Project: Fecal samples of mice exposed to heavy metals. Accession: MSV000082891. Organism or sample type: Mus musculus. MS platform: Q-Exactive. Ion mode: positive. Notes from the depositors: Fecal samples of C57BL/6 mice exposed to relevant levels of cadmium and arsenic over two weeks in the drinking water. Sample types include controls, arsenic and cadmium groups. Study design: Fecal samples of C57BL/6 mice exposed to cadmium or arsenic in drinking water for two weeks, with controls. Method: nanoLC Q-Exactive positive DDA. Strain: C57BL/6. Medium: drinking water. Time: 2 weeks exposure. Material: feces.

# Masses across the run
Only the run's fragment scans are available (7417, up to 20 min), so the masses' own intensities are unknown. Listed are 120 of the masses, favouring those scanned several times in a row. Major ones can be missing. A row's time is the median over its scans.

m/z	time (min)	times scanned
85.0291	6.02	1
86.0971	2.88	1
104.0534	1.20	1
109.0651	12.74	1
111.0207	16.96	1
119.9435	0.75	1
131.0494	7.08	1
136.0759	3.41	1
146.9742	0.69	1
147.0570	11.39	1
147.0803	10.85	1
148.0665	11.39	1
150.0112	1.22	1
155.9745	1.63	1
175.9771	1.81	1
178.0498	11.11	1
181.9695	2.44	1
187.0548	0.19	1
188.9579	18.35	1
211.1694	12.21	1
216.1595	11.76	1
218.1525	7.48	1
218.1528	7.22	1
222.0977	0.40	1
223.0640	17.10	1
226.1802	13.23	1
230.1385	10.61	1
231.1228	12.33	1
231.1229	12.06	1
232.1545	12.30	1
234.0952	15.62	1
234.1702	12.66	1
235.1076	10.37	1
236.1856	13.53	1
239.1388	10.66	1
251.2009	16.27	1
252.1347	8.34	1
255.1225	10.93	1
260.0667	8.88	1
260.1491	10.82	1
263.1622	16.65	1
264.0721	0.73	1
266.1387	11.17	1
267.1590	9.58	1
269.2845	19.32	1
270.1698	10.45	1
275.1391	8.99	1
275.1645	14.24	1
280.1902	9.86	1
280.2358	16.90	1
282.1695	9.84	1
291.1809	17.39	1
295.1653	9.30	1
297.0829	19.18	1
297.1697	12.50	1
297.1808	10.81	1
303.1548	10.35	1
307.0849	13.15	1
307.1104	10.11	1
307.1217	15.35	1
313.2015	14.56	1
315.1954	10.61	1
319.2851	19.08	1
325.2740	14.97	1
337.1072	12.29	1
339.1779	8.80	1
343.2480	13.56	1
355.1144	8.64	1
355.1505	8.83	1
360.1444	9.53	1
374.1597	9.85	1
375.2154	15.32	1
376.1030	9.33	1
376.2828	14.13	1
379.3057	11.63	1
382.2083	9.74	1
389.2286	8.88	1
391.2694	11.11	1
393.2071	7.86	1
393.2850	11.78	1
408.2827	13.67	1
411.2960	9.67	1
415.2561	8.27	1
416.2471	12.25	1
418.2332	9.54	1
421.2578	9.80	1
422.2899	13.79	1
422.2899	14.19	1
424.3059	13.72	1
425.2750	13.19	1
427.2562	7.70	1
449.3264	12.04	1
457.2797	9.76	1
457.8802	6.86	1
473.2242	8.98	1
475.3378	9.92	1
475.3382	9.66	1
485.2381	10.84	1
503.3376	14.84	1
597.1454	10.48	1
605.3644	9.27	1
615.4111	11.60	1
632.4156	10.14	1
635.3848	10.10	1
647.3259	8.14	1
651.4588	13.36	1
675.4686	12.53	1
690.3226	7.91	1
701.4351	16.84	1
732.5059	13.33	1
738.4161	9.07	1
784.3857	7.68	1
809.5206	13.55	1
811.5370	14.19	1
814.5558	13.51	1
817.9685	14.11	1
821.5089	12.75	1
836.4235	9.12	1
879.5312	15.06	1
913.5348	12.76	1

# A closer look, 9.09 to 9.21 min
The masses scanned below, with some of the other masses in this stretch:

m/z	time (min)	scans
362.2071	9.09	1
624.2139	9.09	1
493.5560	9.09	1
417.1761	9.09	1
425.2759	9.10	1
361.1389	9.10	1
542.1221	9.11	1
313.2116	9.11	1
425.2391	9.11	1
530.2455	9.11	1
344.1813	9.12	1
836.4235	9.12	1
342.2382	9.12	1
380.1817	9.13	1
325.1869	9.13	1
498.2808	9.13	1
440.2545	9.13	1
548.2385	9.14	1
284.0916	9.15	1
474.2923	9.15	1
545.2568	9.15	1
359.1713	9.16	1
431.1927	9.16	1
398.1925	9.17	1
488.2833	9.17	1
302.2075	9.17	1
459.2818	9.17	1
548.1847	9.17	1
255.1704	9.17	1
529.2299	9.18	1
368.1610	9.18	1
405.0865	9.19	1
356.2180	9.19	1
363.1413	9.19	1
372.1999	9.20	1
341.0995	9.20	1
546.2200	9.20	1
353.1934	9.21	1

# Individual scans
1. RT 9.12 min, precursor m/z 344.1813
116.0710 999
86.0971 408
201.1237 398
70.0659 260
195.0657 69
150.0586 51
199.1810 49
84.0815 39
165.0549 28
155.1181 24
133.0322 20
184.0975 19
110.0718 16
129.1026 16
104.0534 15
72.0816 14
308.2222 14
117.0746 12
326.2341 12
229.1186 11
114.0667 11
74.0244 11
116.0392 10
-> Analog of Valylproline (CC(C)C(N)C(=O)N1CCCC1C(=O)O); mass difference +129.0426, +C5H7NO3. That gives C15H25N3O6 ([M+H]+). The formula is firmer than the structure.
Annotated peaks:
- m/z 70.0659 C4H8N+
- m/z 72.0816 C4H10N+
- m/z 84.0815 C5H10N+
- m/z 86.0971 C5H12N+
- m/z 116.0710 C5H10NO2+
- m/z 129.1026 C6H13N2O+
- m/z 184.0975 C9H14NO3+ (loss of C6H12N2O3)
- m/z 201.1237 C9H17N2O3+ (loss of C6H9NO3)

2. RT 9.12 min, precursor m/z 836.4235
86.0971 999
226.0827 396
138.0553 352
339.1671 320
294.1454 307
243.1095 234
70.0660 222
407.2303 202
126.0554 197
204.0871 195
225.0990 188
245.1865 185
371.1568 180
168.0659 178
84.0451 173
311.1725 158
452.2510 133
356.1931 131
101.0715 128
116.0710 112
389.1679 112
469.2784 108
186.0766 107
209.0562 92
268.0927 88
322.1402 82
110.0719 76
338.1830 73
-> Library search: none. No confident formula. Small ions: 116.0710 C5H10NO2+, 101.0715 C4H9N2O+, 86.0971 C5H12N+, 84.0451 C4H6NO+, 70.0660 C4H8N+. Possible markers: 86.0971 (leucine or isoleucine immonium), 84.0451 (glutamate or glutamine fragment), 70.0660 (proline immonium).

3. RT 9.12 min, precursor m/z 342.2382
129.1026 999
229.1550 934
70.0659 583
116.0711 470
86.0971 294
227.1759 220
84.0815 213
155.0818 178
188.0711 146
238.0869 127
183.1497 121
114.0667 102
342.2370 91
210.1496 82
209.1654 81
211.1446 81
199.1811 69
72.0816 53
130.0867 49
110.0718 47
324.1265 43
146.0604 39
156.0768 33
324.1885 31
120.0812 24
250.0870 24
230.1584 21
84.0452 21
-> Ion C17H32N3O4+, likely [M+H]+ of C17H31N3O4; structure open.
Annotated peaks:
- m/z 70.0659 C4H8N+
- m/z 72.0816 C4H10N+
- m/z 84.0815 C5H10N+
- m/z 86.0971 C5H12N+
- m/z 110.0718 C5H8N3+
- m/z 114.0667 C4H8N3O+
- m/z 116.0711 C5H10NO2+
- m/z 129.1026 C6H13N2O+
- m/z 130.0867 C6H12NO2+
- m/z 155.0818 C7H11N2O2+ (loss of C10H21NO2)
- m/z 183.1497 C10H19N2O+ (loss of C7H13NO3)
- m/z 188.0711 C11H10NO2+
- m/z 199.1811 C11H23N2O+ (loss of C6H9NO3)
- m/z 209.1654 C12H21N2O+ (loss of C5H11NO3)
- m/z 210.1496 C12H20NO2+ (loss of C5H12N2O2)
- m/z 211.1446 C11H19N2O2+ (loss of C6H13NO2)
- m/z 227.1759 C12H23N2O2+ (loss of C5H9NO2)
- m/z 229.1550 C11H21N2O3+ (loss of C6H11NO)
- m/z 342.2370 C17H32N3O4+ precursor
Ranked candidates for C17H31N3O4 [M+H]+:
- Ile-Ile-Pro, CCC(C)C(N)C(=O)NC(C(=O)N1CCCC1C(=O)O)C(C)CC (0.09)
- Ile-Leu-Pro, CCC(C)C(N)C(=O)NC(CC(C)C)C(=O)N1CCCC1C(=O)O (0.05)
- Leu-Ile-Pro, CCC(C)C(NC(=O)C(N)CC(C)C)C(=O)N1CCCC1C(=O)O (0.05)
- Leu-Leu-Pro, CC(C)CC(N)C(=O)NC(CC(C)C)C(=O)N1CCCC1C(=O)O (0.04)
- not listed (0.77)

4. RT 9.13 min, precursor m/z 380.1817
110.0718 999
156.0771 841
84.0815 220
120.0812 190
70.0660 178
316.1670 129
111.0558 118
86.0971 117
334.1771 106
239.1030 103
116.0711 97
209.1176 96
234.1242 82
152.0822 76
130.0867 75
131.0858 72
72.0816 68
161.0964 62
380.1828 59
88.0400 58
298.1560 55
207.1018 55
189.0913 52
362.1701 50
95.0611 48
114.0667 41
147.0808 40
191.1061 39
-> Ion C18H26N3O6+, likely [M+H]+ of C18H25N3O6; structure open. Class: Carboxylic acids and derivatives.
Annotated peaks:
- m/z 70.0660 C4H8N+
- m/z 72.0816 C4H10N+
- m/z 84.0815 C5H10N+
- m/z 86.0971 C5H12N+
- m/z 88.0400 C3H6NO2+
- m/z 95.0611 C5H7N2+
- m/z 110.0718 C5H8N3+
- m/z 111.0558 C5H7N2O+
- m/z 114.0667 C4H8N3O+
- m/z 116.0711 C5H10NO2+
- m/z 120.0812 C8H10N+
- m/z 130.0867 C6H12NO2+
- m/z 131.0858 C10H11+
- m/z 147.0808 C10H11O+
- m/z 152.0822 C7H10N3O+
- m/z 156.0771 C6H10N3O2+
- m/z 161.0964 C11H13O+
- m/z 189.0913 C12H13O2+ (loss of C6H13N3O4)
- m/z 207.1018 C12H15O3+ (loss of C6H11N3O3)
- m/z 209.1176 C12H17O3+ (loss of C6H9N3O3)
- m/z 234.1242 C12H16N3O2+ (loss of C6H10O4)
- m/z 239.1030 C11H15N2O4+ (loss of C7H11NO2)
- m/z 298.1560 C17H20N3O2+
- m/z 316.1670 C17H22N3O3+ (loss of CH2O2 + H2O)
- m/z 334.1771 C17H24N3O4+ (loss of CH2O2)
- m/z 380.1828 C18H26N3O6+ precursor

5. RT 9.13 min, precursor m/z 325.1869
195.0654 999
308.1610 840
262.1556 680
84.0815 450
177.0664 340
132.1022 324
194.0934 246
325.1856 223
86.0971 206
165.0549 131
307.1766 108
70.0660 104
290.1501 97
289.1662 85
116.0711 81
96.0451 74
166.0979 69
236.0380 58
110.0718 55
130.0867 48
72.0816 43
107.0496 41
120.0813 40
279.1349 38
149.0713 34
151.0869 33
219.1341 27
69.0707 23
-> Ion C15H25N4O4+, likely [M+H]+ of C15H24N4O4; structure open. Class: Carboxylic acids and derivatives. This scan alone may not settle the call.
Annotated peaks:
- m/z 70.0660 C4H8N+
- m/z 72.0816 C4H10N+
- m/z 84.0815 C5H10N+
- m/z 86.0971 C5H12N+
- m/z 96.0451 C5H6NO+
- m/z 107.0496 C7H7O+
- m/z 110.0718 C5H8N3+
- m/z 116.0711 C5H10NO2+
- m/z 120.0813 C8H10N+
- m/z 130.0867 C6H12NO2+ (loss of C9H13N3O2)
- m/z 132.1022 C6H14NO2+ (loss of C9H11N3O2)
- m/z 165.0549 C9H9O3+ (loss of C6H16N4O)
- m/z 166.0979 C8H12N3O+ (loss of C7H13NO3)
- m/z 177.0664 C9H9N2O2+ (loss of C6H16N2O2)
- m/z 194.0934 C9H12N3O2+ (loss of C6H13NO2)
- m/z 195.0654 C10H11O4+ (loss of C5H14N4)
- m/z 262.1556 C14H20N3O2+ (loss of CH5NO2)
- m/z 289.1662 C15H21N4O2+ (loss of 2 H2O)
- m/z 290.1501 C15H20N3O3+ (loss of H2O + NH3)
- m/z 307.1766 C15H23N4O3+ (loss of H2O)
- m/z 308.1610 C15H22N3O4+ (loss of NH3)
- m/z 325.1856 C15H25N4O4+ precursor
Ranked candidates for C15H24N4O4 [M+H]+:
- CC(C)Cc1cc(C(=O)NC(CCCCN)C(=O)O)nc(=O)[nH]1 (in silico) (0.10)
- not listed (0.90)

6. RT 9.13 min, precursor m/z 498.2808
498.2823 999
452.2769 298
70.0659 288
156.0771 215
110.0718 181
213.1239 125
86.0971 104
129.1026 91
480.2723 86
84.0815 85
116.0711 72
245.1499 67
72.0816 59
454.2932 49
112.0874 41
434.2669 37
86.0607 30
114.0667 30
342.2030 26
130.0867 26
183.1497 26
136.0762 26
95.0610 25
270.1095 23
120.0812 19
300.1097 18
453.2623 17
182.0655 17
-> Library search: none. Formula candidates: C24H40N3O8+ 0.57. The first would be C24H39N3O8 as [M+H]+. Under C24H40N3O8+: assigned ions: 480.2723 C24H38N3O7+, 454.2932 C23H40N3O6+, 453.2623 C23H37N2O7+, 452.2769 C23H38N3O6+, 434.2669 C23H36N3O5+, 342.2030 C16H28N3O5+, 300.1097 C13H18NO7+, 270.1095 C11H16N3O5+, 245.1499 C11H21N2O4+, 213.1239 C10H17N2O3+, 183.1497 C10H19N2O+, 156.0771 C6H10N3O2+, 136.0762 C8H10NO+, 130.0867 C6H12NO2+, 129.1026 C6H13N2O+, 120.0812 C8H10N+, 116.0711 C5H10NO2+, 114.0667 C4H8N3O+, 112.0874 C5H10N3+, 110.0718 C5H8N3+, 95.0610 C5H7N2+, 86.0971 C5H12N+, 86.0607 C4H8NO+, 84.0815 C5H10N+, 72.0816 C4H10N+, 70.0659 C4H8N+. Losses from the precursor: H2O to 480.2723, CO2 to 454.2932, CH2O2 to 452.2769, CH2O2 + H2O to 434.2669.

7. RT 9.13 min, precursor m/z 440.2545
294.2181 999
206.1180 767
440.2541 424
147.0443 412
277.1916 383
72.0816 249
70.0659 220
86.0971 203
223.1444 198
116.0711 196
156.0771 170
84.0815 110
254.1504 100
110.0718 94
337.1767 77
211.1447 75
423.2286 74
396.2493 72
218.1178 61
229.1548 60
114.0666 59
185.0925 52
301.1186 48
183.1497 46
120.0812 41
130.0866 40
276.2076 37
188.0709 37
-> Ion C25H34N3O4+, likely [M+H]+ of C25H33N3O4; structure open. This scan alone may not settle the call.
Annotated peaks:
- m/z 70.0659 C4H8N+
- m/z 72.0816 C4H10N+
- m/z 84.0815 C5H10N+
- m/z 86.0971 C5H12N+
- m/z 110.0718 C5H8N3+
- m/z 114.0666 C4H8N3O+
- m/z 116.0711 C5H10NO2+
- m/z 120.0812 C8H10N+
- m/z 147.0443 C9H7O2+
- m/z 156.0771 C6H10N3O2+
- m/z 183.1497 C10H19N2O+
- m/z 185.0925 C8H13N2O3+
- m/z 206.1180 C12H16NO2+
- m/z 211.1447 C11H19N2O2+
- m/z 218.1178 C13H16NO2+
- m/z 223.1444 C12H19N2O2+
- m/z 229.1548 C11H21N2O3+
- m/z 254.1504 C12H20N3O3+ (loss of C13H14O)
- m/z 277.1916 C16H25N2O2+ (loss of C9H9NO2)
- m/z 294.2181 C16H28N3O2+ (loss of C9H6O2)
- m/z 301.1186 C16H17N2O4+ (loss of C9H17N)
- m/z 423.2286 C25H31N2O4+ (loss of NH3)
- m/z 440.2541 C25H34N3O4+ precursor

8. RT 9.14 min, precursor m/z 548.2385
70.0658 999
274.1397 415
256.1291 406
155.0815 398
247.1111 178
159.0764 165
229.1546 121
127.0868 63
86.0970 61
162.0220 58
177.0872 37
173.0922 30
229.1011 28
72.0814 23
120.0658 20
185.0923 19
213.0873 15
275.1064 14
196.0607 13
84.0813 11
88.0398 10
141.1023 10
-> Best ion formula, uncertain: C22H38N5O9S+.
Annotated peaks:
- m/z 70.0658 C4H8N+
- m/z 86.0970 C5H12N+
- m/z 127.0868 C6H11N2O+
- m/z 155.0815 C7H11N2O2+
- m/z 159.0764 C6H11N2O3+

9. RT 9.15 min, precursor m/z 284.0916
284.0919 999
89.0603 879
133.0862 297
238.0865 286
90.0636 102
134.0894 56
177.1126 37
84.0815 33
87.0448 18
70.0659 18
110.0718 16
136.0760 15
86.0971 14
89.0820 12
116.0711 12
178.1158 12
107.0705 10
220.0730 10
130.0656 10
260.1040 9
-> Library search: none. Formula candidates: C16H14NO4+ 0.76. The first would be C16H13NO4 as [M+H]+. Losses from the precursor: CH2O2 to 238.0865. Small ions: 89.0603 C4H9O2+. Possible markers: 89.0603 (polyethylene glycol unit).

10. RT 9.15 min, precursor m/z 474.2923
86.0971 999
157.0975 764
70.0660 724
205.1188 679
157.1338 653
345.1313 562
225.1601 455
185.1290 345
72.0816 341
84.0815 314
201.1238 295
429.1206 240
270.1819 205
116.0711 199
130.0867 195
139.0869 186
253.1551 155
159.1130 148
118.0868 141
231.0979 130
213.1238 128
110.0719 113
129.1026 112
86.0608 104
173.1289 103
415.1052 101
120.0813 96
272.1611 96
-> Ion C21H40N5O7+, likely [M+H]+ of C21H39N5O7; structure open.
Annotated peaks:
- m/z 70.0660 C4H8N+
- m/z 72.0816 C4H10N+
- m/z 84.0815 C5H10N+
- m/z 86.0608 C4H8NO+
- m/z 86.0971 C5H12N+
- m/z 110.0719 C5H8N3+
- m/z 116.0711 C5H10NO2+
- m/z 118.0868 C5H12NO2+
- m/z 120.0813 C8H10N+
- m/z 129.1026 C6H13N2O+
- m/z 130.0867 C6H12NO2+
- m/z 139.0869 C7H11N2O+
- m/z 157.0975 C7H13N2O2+
- m/z 157.1338 C8H17N2O+
- m/z 159.1130 C7H15N2O2+
- m/z 173.1289 C8H17N2O2+
- m/z 185.1290 C9H17N2O2+
- m/z 201.1238 C9H17N2O3+
- m/z 205.1188 C8H17N2O4+
- m/z 213.1238 C10H17N2O3+
- m/z 225.1601 C12H21N2O2+
- m/z 231.0979 C9H15N2O5+
- m/z 253.1551 C13H21N2O3+
- m/z 270.1819 C13H24N3O3+
- m/z 272.1611 C12H22N3O4+

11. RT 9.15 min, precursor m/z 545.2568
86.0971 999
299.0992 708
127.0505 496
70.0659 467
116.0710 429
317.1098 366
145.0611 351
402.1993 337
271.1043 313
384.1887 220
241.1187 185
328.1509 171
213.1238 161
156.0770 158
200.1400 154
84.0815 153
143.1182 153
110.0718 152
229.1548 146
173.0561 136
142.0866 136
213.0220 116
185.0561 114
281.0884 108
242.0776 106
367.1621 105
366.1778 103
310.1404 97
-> Ion C22H37N6O10+, likely [M+H]+ of C22H36N6O10; structure open.
Annotated peaks:
- m/z 70.0659 C4H8N+
- m/z 84.0815 C5H10N+
- m/z 86.0971 C5H12N+
- m/z 110.0718 C5H8N3+
- m/z 116.0710 C5H10NO2+
- m/z 127.0505 C5H7N2O2+
- m/z 142.0866 C7H12NO2+
- m/z 143.1182 C7H15N2O+
- m/z 145.0611 C5H9N2O3+
- m/z 156.0770 C6H10N3O2+
- m/z 173.0561 C6H9N2O4+
- m/z 185.0561 C7H9N2O4+
- m/z 200.1400 C9H18N3O2+
- m/z 213.1238 C10H17N2O3+
- m/z 229.1548 C11H21N2O3+
- m/z 241.1187 C11H17N2O4+
- m/z 242.0776 C9H12N3O5+
- m/z 310.1404 C14H20N3O5+
- m/z 317.1098 C11H17N4O7+
- m/z 328.1509 C14H22N3O6+
- m/z 402.1993 C16H28N5O7+ (loss of C6H9NO3)

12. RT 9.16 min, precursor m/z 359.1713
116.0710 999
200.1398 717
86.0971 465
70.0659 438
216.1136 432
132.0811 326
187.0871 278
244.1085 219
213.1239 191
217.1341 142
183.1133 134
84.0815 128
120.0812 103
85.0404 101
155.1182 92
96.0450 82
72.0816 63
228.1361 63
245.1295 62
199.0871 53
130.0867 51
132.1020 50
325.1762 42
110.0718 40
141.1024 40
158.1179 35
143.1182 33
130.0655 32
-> Ion C18H23N4O4+, likely [M+H]+ of C18H22N4O4; structure open. Class: Carboxylic acids and derivatives.
Annotated peaks:
- m/z 70.0659 C4H8N+
- m/z 72.0816 C4H10N+
- m/z 84.0815 C5H10N+
- m/z 85.0404 C3H5N2O+
- m/z 86.0971 C5H12N+
- m/z 96.0450 C5H6NO+
- m/z 116.0710 C5H10NO2+
- m/z 120.0812 C8H10N+
- m/z 130.0867 C6H12NO2+
- m/z 132.0811 C9H10N+
- m/z 132.1020 C6H14NO2+
- m/z 155.1182 C8H15N2O+
- m/z 183.1133 C9H15N2O2+ (loss of C9H8N2O2)
- m/z 187.0871 C11H11N2O+ (loss of C7H12N2O3)
- m/z 199.0871 C12H11N2O+ (loss of C6H12N2O3)
- m/z 200.1398 C9H18N3O2+ (loss of C9H5NO2)
- m/z 213.1239 C10H17N2O3+ (loss of C8H6N2O)
- m/z 216.1136 C12H14N3O+ (loss of C6H9NO3)
- m/z 217.1341 C13H17N2O+ (loss of C5H6N2O3)
- m/z 228.1361 C10H18N3O3+ (loss of C8H5NO)
- m/z 244.1085 C13H14N3O2+ (loss of C5H9NO2)
- m/z 245.1295 C14H17N2O2+ (loss of C4H6N2O2)
Ranked candidates for C18H22N4O4 [M+H]+:
- NCC(=O)NC(Cc1c[nH]c2ccccc12)C(=O)N1CCCC1C(=O)O (0.59)
- not listed (0.41)

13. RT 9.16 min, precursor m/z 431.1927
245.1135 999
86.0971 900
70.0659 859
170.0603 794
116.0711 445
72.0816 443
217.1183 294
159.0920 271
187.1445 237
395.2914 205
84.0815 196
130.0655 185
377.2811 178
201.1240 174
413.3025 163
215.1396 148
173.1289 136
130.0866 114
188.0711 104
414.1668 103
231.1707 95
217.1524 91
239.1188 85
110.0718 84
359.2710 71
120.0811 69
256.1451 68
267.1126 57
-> Tentatively NC(Cc1c[nH]c2ccccc12)C(=O)N1CCCC1C(=O)NC(CCC(=O)O)C(=O)O or a related isomer (C21H26N4O6, [M+H]+).
Annotated peaks:
- m/z 70.0659 C4H8N+
- m/z 72.0816 C4H10N+
- m/z 84.0815 C5H10N+
- m/z 86.0971 C5H12N+
- m/z 110.0718 C5H8N3+
- m/z 116.0711 C5H10NO2+
- m/z 120.0811 C8H10N+
- m/z 130.0655 C9H8N+
- m/z 130.0866 C6H12NO2+
- m/z 159.0920 C10H11N2+
- m/z 170.0603 C11H8NO+
- m/z 173.1289 C8H17N2O2+
- m/z 187.1445 C9H19N2O2+
- m/z 188.0711 C11H10NO2+
- m/z 201.1240 C9H17N2O3+
- m/z 215.1396 C10H19N2O3+
- m/z 217.1183 C9H17N2O4+
- m/z 239.1188 C15H15N2O+ (loss of C6H12N2O5)
- m/z 245.1135 C10H17N2O5+ (loss of C11H10N2O)
- m/z 256.1451 C15H18N3O+ (loss of C6H9NO5)
- m/z 267.1126 C16H15N2O2+ (loss of C5H12N2O4)
- m/z 414.1668 C21H24N3O6+ (loss of NH3)
Ranked candidates for C21H26N4O6 [M+H]+:
- NC(Cc1c[nH]c2ccccc12)C(=O)N1CCCC1C(=O)NC(CCC(=O)O)C(=O)O (0.36)
- NC(Cc1c[nH]c2ccccc12)C(=O)NC(CCC(=O)O)C(=O)N1CCCC1C(=O)O (0.04)
- not listed (0.60)

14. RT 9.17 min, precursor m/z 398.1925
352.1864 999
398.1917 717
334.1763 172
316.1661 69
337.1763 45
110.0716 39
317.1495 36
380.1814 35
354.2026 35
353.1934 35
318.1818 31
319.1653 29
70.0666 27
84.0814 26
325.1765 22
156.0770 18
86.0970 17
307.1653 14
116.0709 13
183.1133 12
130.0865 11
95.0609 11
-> Best ion formula, uncertain: C18H28N3O7+.
Annotated peaks:
- m/z 316.1661 C17H22N3O3+
- m/z 334.1763 C17H24N3O4+ (loss of CH2O2 + H2O)
- m/z 337.1763 C17H25N2O5+ (loss of CH3NO2)
- m/z 352.1864 C17H26N3O5+ (loss of CH2O2)
- m/z 398.1917 C18H28N3O7+ precursor

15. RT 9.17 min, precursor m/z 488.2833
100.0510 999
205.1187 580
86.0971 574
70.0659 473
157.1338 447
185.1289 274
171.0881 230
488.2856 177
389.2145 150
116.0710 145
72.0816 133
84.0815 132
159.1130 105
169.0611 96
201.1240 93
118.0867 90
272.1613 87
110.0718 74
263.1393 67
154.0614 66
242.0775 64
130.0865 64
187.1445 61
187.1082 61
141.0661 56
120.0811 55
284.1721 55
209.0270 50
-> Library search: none. No confident formula. Small ions: 171.0881 C6H11N4O2+, 169.0611 C7H9N2O3+, 154.0614 C6H8N3O2+, 141.0661 C6H9N2O2+, 120.0811 C8H10N+, 118.0867 C5H12NO2+, 116.0710 C5H10NO2+, 86.0971 C5H12N+, 84.0815 C5H10N+, 72.0816 C4H10N+, 70.0659 C4H8N+. Possible markers: 86.0971 (leucine or isoleucine immonium), 70.0659 (proline immonium).

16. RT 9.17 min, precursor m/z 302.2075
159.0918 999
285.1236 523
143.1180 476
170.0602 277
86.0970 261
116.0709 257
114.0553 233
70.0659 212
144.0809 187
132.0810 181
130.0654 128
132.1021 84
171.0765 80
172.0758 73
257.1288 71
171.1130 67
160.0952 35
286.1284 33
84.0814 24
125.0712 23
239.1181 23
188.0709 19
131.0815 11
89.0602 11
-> Ion C14H28N3O4+, likely [M+H]+ of C14H27N3O4; structure open.
Annotated peaks:
- m/z 70.0659 C4H8N+
- m/z 86.0970 C5H12N+
- m/z 114.0553 C5H8NO2+ (loss of C9H20N2O2)
- m/z 116.0709 C5H10NO2+ (loss of C9H18N2O2)
- m/z 130.0654 C9H8N+
- m/z 132.0810 C9H10N+
- m/z 132.1021 C6H14NO2+ (loss of C8H14N2O2)
- m/z 143.1180 C7H15N2O+ (loss of C7H13NO3)
- m/z 144.0809 C10H10N+
- m/z 159.0918 C10H11N2+
- m/z 171.0765 C7H11N2O3+ (loss of C7H17NO)
- m/z 171.1130 C8H15N2O2+ (loss of C6H13NO2)

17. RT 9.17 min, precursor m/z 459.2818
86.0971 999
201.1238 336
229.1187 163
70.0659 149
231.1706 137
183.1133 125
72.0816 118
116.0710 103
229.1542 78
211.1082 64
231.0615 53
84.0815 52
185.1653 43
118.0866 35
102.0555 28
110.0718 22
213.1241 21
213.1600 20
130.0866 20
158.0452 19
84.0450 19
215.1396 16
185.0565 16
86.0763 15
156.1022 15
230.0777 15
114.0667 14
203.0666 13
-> Composition C21H39N4O7+; not identified further. Class: Polypeptides.
Annotated peaks:
- m/z 70.0659 C4H8N+
- m/z 72.0816 C4H10N+
- m/z 84.0815 C5H10N+
- m/z 86.0971 C5H12N+
- m/z 116.0710 C5H10NO2+
- m/z 183.1133 C9H15N2O2+
- m/z 185.1653 C10H21N2O+
- m/z 201.1238 C9H17N2O3+
- m/z 211.1082 C10H15N2O3+
- m/z 229.1187 C10H17N2O4+
- m/z 231.0615 C8H11N2O6+
- m/z 231.1706 C11H23N2O3+

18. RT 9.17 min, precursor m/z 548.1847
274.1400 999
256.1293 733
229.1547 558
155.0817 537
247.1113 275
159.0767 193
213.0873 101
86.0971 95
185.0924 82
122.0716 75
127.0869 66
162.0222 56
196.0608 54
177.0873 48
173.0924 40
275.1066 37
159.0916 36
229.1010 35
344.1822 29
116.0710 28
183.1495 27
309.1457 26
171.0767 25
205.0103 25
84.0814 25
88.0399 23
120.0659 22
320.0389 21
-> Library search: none. No confident formula. Small ions: 159.0767 C6H11N2O3+, 86.0971 C5H12N+.

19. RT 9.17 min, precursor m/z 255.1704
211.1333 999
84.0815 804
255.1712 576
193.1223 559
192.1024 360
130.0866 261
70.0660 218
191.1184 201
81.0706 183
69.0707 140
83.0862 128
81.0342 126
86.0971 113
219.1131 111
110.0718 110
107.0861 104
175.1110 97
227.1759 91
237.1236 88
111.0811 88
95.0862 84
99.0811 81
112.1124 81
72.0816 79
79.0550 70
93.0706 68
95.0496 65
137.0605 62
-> Best ion formula, uncertain: C13H23N2O3+. This scan alone may not settle the call.
Annotated peaks:
- m/z 69.0707 C5H9+ (loss of C8H14N2O3)
- m/z 70.0660 C4H8N+ (loss of C9H15NO3)
- m/z 72.0816 C4H10N+ (loss of C9H13NO3)
- m/z 79.0550 C6H7+ (loss of C7H16N2O3)
- m/z 81.0342 C5H5O+ (loss of C8H18N2O2)
- m/z 81.0706 C6H9+ (loss of C7H14N2O3)
- m/z 83.0862 C6H11+ (loss of C7H12N2O3)
- m/z 84.0815 C5H10N+ (loss of C8H13NO3)
- m/z 86.0971 C5H12N+ (loss of C8H11NO3)
- m/z 93.0706 C7H9+ (loss of C6H14N2O3)
- m/z 95.0496 C6H7O+ (loss of C7H16N2O2)
- m/z 95.0862 C7H11+ (loss of C6H12N2O3)
- m/z 99.0811 C6H11O+ (loss of C7H12N2O2)
- m/z 107.0861 C8H11+ (loss of C5H12N2O3)
- m/z 111.0811 C7H11O+ (loss of C6H12N2O2)
- m/z 112.1124 C7H14N+ (loss of C6H9NO3)
- m/z 130.0866 C6H12NO2+ (loss of C7H11NO)
- m/z 137.0605 C8H9O2+ (loss of C5H14N2O)
- m/z 191.1184 C11H15N2O+
- m/z 192.1024 C11H14NO2+
- m/z 193.1223 C12H17O2+ (loss of CH6N2O)
- m/z 211.1333 C12H19O3+ (loss of CH4N2)
- m/z 227.1759 C12H23N2O2+ (loss of CO)
- m/z 255.1712 C13H23N2O3+ precursor

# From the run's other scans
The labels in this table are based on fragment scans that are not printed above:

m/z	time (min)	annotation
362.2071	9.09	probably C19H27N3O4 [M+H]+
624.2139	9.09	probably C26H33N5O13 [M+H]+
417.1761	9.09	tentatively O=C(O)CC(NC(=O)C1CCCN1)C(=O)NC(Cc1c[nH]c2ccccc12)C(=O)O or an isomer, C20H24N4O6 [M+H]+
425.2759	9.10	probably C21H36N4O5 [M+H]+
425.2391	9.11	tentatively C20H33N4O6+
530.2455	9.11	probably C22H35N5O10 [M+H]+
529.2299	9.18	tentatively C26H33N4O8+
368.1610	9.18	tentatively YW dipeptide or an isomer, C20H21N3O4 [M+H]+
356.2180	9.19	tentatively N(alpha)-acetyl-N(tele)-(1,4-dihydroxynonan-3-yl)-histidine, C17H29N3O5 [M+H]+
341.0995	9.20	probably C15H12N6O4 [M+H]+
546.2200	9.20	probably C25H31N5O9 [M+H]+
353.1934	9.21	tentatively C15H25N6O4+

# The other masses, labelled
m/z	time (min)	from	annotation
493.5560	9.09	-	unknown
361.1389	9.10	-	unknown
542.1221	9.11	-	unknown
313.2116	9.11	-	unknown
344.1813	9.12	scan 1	probably C15H25N3O6 [M+H]+
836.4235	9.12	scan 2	unknown
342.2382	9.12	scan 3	probably C17H31N3O4 [M+H]+
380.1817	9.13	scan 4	probably C18H25N3O6 [M+H]+
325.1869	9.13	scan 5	probably C15H24N4O4 [M+H]+
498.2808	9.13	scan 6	unknown
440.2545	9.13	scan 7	probably C25H33N3O4 [M+H]+
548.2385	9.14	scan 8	tentatively C22H38N5O9S+
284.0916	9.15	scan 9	unknown
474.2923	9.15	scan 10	probably C21H39N5O7 [M+H]+
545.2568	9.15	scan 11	probably C22H36N6O10 [M+H]+
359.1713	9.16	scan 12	probably C18H22N4O4 [M+H]+
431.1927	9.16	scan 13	tentatively NC(Cc1c[nH]c2ccccc12)C(=O)N1CCCC1C(=O)NC(CCC(=O)O)C(=O)O or an isomer, C21H26N4O6 [M+H]+
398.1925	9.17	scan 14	tentatively C18H28N3O7+
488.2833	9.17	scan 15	unknown
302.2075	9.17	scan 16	probably C14H27N3O4 [M+H]+
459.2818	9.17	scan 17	C21H39N4O7+
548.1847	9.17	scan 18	unknown
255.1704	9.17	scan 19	tentatively C13H23N2O3+
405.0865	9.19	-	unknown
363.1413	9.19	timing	probably [M+K]+ of the molecule that gives 325.1869 (C15H24N4O4)
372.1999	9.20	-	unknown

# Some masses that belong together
- At 9.13 min, 2 masses probably come from one molecule, C15H24N4O4: 325.1869 [M+H]+ and 363.1413 [M+K]+.